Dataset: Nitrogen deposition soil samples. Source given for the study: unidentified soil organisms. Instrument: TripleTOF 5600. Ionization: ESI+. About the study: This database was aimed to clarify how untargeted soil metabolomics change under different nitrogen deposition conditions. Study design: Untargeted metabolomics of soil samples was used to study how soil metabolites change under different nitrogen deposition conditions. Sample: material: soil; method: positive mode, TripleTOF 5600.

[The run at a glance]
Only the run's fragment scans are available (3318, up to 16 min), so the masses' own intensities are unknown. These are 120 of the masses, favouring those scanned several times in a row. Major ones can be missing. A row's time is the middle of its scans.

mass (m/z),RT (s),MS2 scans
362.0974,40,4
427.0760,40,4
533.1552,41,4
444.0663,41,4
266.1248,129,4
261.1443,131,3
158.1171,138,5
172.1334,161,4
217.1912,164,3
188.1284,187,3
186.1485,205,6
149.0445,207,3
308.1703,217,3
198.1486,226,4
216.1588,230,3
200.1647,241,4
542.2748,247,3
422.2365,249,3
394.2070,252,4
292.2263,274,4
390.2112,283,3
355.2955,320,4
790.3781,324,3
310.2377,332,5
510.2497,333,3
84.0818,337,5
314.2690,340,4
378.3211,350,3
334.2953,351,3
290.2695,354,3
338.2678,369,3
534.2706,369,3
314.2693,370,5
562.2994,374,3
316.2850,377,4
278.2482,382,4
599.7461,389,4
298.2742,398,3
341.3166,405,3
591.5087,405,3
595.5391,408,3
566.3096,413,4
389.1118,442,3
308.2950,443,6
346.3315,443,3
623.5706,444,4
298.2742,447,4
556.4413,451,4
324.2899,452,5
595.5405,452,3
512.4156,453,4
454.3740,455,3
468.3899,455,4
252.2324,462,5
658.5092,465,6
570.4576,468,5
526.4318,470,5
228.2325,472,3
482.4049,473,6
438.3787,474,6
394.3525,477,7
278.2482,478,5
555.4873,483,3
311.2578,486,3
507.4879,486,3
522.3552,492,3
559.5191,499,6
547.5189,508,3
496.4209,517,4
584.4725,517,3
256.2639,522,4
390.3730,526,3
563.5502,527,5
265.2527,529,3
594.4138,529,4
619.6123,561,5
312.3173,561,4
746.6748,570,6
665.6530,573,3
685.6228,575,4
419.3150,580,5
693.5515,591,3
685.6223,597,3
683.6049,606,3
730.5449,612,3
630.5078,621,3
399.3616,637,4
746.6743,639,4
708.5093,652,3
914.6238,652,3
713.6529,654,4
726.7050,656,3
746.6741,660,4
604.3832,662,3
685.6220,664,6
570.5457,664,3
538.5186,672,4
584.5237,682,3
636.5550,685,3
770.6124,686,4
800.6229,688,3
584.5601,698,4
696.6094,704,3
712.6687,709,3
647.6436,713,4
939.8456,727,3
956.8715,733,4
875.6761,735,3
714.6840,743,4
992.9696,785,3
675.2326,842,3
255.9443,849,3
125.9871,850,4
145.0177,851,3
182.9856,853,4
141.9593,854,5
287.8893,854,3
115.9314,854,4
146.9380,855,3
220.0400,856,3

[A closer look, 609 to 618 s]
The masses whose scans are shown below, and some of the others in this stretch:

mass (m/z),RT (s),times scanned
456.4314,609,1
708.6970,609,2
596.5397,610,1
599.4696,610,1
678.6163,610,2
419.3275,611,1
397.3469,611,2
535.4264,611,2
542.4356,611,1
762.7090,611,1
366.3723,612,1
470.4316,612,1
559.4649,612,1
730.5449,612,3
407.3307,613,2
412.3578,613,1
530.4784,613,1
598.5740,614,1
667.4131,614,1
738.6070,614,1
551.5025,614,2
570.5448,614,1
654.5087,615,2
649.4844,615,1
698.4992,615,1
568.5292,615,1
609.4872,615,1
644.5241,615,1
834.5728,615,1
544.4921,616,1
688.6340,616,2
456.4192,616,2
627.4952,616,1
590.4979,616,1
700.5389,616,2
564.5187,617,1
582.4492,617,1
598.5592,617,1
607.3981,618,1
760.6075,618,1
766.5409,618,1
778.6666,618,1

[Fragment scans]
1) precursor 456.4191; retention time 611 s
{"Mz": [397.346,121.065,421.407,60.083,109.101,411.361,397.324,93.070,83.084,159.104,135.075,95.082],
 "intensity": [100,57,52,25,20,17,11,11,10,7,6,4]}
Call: Tentative composition C31H54NO+. This scan alone may not settle the call. (p = 0.76).
Peak formulas, by exact mass: 93.070 = C7H9+ | 109.101 = C8H13+ | 121.065 = C8H9O+ | 397.346 = C28H45O+ loss of C3H9N | 411.361 = C29H47O+ loss of C2H7N

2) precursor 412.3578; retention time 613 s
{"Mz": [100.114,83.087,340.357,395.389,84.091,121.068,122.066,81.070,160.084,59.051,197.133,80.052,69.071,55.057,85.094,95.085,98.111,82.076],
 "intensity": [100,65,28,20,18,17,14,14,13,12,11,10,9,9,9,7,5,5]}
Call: Ranked ion formulas (unconfirmed): C28H46NO+ 0.73. If right, neutral C28H45NO, [M+H]+. Assuming C28H46NO+: fragments: 197.133 C15H17+, 100.114 C6H14N+, 95.085 C7H11+, 83.087 C6H11+, 81.070 C6H9+, 69.071 C5H9+, 59.051 C3H7O+. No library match.

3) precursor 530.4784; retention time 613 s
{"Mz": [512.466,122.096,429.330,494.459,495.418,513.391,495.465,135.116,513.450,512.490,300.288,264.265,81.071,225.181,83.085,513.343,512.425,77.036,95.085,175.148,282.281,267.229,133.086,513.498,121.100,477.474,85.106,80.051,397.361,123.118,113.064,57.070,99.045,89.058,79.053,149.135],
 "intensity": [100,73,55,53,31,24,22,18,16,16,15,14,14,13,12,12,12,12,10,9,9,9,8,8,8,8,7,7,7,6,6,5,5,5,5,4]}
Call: Tentative composition C31H64NO5+. (p = 0.84).
Peak formulas, by exact mass: 57.070 = C4H9+ | 79.053 = C6H7+ | 80.051 = C5H6N+ | 81.071 = C6H9+ | 83.085 = C6H11+ | 95.085 = C7H11+ | 99.045 = C5H7O2+ | 122.096 = C8H12N+ | 123.118 = C9H15+ | 135.116 = C10H15+ | 175.148 = C13H19+ | 282.281 = C18H36NO+ | 300.288 = C18H38NO2+ | 494.459 = C31H60NO3+ loss of 2 H2O | 512.466 = C31H62NO4+ loss of H2O | 513.450 = C31H61O5+ loss of NH3

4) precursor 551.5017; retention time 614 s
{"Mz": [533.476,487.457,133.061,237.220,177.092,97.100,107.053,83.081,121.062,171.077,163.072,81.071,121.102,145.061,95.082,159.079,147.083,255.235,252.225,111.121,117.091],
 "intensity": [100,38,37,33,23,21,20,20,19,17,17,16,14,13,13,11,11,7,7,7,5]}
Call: Tentative composition C35H67O4+. This scan alone may not settle the call.

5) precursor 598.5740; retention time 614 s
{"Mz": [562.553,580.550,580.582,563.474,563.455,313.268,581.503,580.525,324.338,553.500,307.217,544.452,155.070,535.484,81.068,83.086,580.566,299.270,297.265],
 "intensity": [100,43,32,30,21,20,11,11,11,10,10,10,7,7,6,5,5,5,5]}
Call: Mass differences fit 2 H2O to 562.553. By mass alone: 83.086 C6H11+. No formula scored well. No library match.

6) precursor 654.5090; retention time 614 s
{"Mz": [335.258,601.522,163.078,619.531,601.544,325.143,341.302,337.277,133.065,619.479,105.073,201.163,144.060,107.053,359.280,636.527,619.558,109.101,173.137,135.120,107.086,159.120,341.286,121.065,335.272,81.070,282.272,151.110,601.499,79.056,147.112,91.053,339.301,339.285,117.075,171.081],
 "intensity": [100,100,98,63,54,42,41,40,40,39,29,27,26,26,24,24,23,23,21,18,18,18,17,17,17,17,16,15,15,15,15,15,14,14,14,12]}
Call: Tentative composition C41H68NO5+.

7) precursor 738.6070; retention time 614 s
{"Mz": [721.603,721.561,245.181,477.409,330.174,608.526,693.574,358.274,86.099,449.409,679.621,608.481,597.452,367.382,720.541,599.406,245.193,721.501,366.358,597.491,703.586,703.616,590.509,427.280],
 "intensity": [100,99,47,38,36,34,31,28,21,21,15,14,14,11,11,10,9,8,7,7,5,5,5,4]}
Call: Tentative composition C41H80N5O6+. This scan alone may not settle the call. (p = 0.73).
Structure candidates for C41H76N4O6 [M+NH4]+, most likely first: CC(C)CCCCCCCCCCCC1CC(=O)NC(CC(C)C)C(=O)NC(CC(C)C)C(=O)NC(CC(C)C)C(=O)NC(CC(C)C)C(=O)O1 (in silico), p=0.05 | CCCCCCCCCCCCCCC1CC(=O)NC(CC(C)C)C(=O)NC(CC(C)C)C(=O)NC(CC(C)C)C(=O)NC(CC(C)C)C(=O)O1 (in silico), p=0.05 | none of these, p=0.90
Peak formulas, by exact mass: 366.358 = C21H44N5+ | 367.382 = C22H47N4+ | 427.280 = C22H39N2O6+ | 477.409 = C29H53N2O3+ | 608.481 = C33H62N5O5+ loss of C8H18O

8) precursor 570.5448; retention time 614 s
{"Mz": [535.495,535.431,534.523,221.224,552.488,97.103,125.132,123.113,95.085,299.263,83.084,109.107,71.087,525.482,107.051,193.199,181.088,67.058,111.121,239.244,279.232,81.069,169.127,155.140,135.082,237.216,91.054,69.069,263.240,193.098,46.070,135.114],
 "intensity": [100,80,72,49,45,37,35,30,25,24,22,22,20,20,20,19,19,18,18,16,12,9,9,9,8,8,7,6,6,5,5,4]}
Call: Tentative composition C35H72NO4+.

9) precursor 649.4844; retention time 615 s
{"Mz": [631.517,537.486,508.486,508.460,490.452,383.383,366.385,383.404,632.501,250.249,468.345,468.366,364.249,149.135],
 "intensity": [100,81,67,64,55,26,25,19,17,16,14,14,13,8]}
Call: The ion is C40H66NaO5+. Another ion of the same compound would help confirm this.

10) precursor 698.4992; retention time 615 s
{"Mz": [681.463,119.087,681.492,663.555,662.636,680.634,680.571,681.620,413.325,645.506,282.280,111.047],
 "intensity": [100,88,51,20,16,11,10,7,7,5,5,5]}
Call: Ranked ion formulas (unconfirmed): C42H68NO7+ 0.26. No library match.

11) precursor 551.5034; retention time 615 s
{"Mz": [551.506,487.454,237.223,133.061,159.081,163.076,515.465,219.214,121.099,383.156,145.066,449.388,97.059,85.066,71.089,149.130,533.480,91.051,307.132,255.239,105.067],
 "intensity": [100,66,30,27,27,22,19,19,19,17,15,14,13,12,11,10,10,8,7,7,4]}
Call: Tentative composition C35H67O4+. This scan alone may not settle the call.

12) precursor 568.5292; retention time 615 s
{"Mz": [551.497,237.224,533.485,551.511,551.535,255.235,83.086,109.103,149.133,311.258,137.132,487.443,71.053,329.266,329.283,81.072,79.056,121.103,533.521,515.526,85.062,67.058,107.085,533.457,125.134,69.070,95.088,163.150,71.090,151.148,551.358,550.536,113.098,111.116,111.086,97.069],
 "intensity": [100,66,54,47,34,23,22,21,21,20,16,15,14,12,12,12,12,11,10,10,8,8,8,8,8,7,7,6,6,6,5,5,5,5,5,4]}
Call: Tentative composition C35H70NO4+. This scan alone may not settle the call.

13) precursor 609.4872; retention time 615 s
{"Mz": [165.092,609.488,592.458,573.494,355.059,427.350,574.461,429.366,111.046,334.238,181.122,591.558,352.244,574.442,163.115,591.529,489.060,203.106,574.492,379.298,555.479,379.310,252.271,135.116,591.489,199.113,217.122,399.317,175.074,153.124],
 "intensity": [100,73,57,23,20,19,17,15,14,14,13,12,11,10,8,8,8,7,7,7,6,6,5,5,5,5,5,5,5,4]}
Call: Tentative composition C40H65O4+. This scan alone may not settle the call.

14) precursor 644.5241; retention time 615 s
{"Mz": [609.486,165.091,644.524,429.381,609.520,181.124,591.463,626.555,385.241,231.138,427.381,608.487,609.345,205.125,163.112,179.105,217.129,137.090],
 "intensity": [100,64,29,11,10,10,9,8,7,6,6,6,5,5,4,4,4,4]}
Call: Likely formula C40H66O5 ([M+NH4]+, ion C40H70NO5+). (p = 0.83). Class: Prenol lipids.
Peak formulas, by exact mass: 163.112 = C11H15O+ | 165.091 = C10H13O2+ | 181.124 = C11H17O2+ | 231.138 = C15H19O2+ | 427.381 = C26H51O4+ | 609.486 = C40H65O4+ loss of H2O + NH3 | 644.524 = C40H70NO5+ (precursor)

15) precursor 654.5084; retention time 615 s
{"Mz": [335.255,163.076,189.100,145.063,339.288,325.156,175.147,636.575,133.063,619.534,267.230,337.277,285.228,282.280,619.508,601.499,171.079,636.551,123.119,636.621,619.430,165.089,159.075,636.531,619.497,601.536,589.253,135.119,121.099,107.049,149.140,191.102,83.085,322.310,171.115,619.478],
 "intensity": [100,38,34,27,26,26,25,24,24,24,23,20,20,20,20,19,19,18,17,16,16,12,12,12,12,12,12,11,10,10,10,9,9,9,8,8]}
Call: Tentative composition C41H68NO5+.

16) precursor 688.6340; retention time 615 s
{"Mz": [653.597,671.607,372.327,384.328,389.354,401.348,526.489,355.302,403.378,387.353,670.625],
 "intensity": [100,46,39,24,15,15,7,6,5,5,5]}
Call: Mass differences fit NH3 to 671.607, H2O + NH3 to 653.597. No formula scored well. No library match.

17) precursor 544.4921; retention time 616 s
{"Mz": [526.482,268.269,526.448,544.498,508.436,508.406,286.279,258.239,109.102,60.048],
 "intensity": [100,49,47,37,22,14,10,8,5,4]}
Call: Tentatively the lipid Cer 32:0;O4 (C32H65NO5, [M+H]+).

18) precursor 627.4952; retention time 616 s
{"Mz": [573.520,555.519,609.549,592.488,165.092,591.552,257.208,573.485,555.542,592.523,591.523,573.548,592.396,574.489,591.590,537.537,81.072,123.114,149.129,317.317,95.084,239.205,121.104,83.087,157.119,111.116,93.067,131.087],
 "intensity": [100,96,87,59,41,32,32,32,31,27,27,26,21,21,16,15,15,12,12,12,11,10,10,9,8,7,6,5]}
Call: Tentative composition C40H67O5+. Another ion of the same compound would help confirm this. Much of the strong signal is not assigned to this ion.

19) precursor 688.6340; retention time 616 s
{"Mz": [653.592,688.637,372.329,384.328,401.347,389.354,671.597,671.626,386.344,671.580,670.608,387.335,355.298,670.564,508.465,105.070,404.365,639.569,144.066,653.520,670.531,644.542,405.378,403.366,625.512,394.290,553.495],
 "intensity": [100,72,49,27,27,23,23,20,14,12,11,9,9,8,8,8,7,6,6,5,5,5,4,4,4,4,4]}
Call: By mass alone: 144.066 C6H10NO3+. Ranked ion formulas (unconfirmed): C43H82N3O3+ 0.36. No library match.

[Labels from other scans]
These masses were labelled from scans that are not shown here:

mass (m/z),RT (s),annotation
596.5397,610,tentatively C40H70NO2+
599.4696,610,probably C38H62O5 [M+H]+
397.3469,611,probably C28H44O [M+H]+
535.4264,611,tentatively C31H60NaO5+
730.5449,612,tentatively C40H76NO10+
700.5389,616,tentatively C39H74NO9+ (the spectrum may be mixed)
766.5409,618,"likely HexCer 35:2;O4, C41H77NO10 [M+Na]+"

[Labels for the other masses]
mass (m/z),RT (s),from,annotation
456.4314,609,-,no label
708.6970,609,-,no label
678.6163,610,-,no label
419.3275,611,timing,probably [M+Na]+ of the molecule that gives 397.3469 (C28H44O)
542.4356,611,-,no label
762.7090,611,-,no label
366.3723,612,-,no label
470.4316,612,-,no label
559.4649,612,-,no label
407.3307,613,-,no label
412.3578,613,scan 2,no label
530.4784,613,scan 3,tentatively C31H64NO5+
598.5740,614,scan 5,no label
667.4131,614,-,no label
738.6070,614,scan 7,tentatively C41H80N5O6+
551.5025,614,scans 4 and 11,tentatively C35H67O4+
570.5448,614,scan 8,tentatively C35H72NO4+
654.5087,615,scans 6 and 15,tentatively C41H68NO5+
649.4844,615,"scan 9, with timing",probably [M+Na]+ of the molecule that gives 644.5241 (C40H66O5)
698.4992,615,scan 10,no label
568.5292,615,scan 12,tentatively C35H70NO4+
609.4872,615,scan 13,tentatively C40H65O4+
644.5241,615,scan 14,probably C40H66O5 [M+NH4]+
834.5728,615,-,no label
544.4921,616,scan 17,"tentatively Cer 32:0;O4, C32H65NO5 [M+H]+"
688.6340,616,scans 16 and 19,no label
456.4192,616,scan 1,tentatively C31H54NO+
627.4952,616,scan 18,tentatively C40H67O5+ (the spectrum may be mixed)
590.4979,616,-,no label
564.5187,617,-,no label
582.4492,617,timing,probably [M+K]+ of the molecule that gives 544.4921 (tentatively Cer 32:0;O4)
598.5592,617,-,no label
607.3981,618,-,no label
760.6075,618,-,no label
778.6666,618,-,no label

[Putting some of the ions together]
- At 611 s, 2 masses probably come from one molecule, C28H44O: 397.3469 [M+H]+ and 419.3275 [M+Na]+.
- At 615 s, 2 masses probably come from one molecule, C40H66O5: 644.5241 [M+NH4]+ and 649.4844 [M+Na]+.
- At 616 s, 2 masses probably come from one molecule, tentatively Cer 32:0;O4 (C32H65NO5): 544.4921 [M+H]+ and 582.4492 [M+K]+.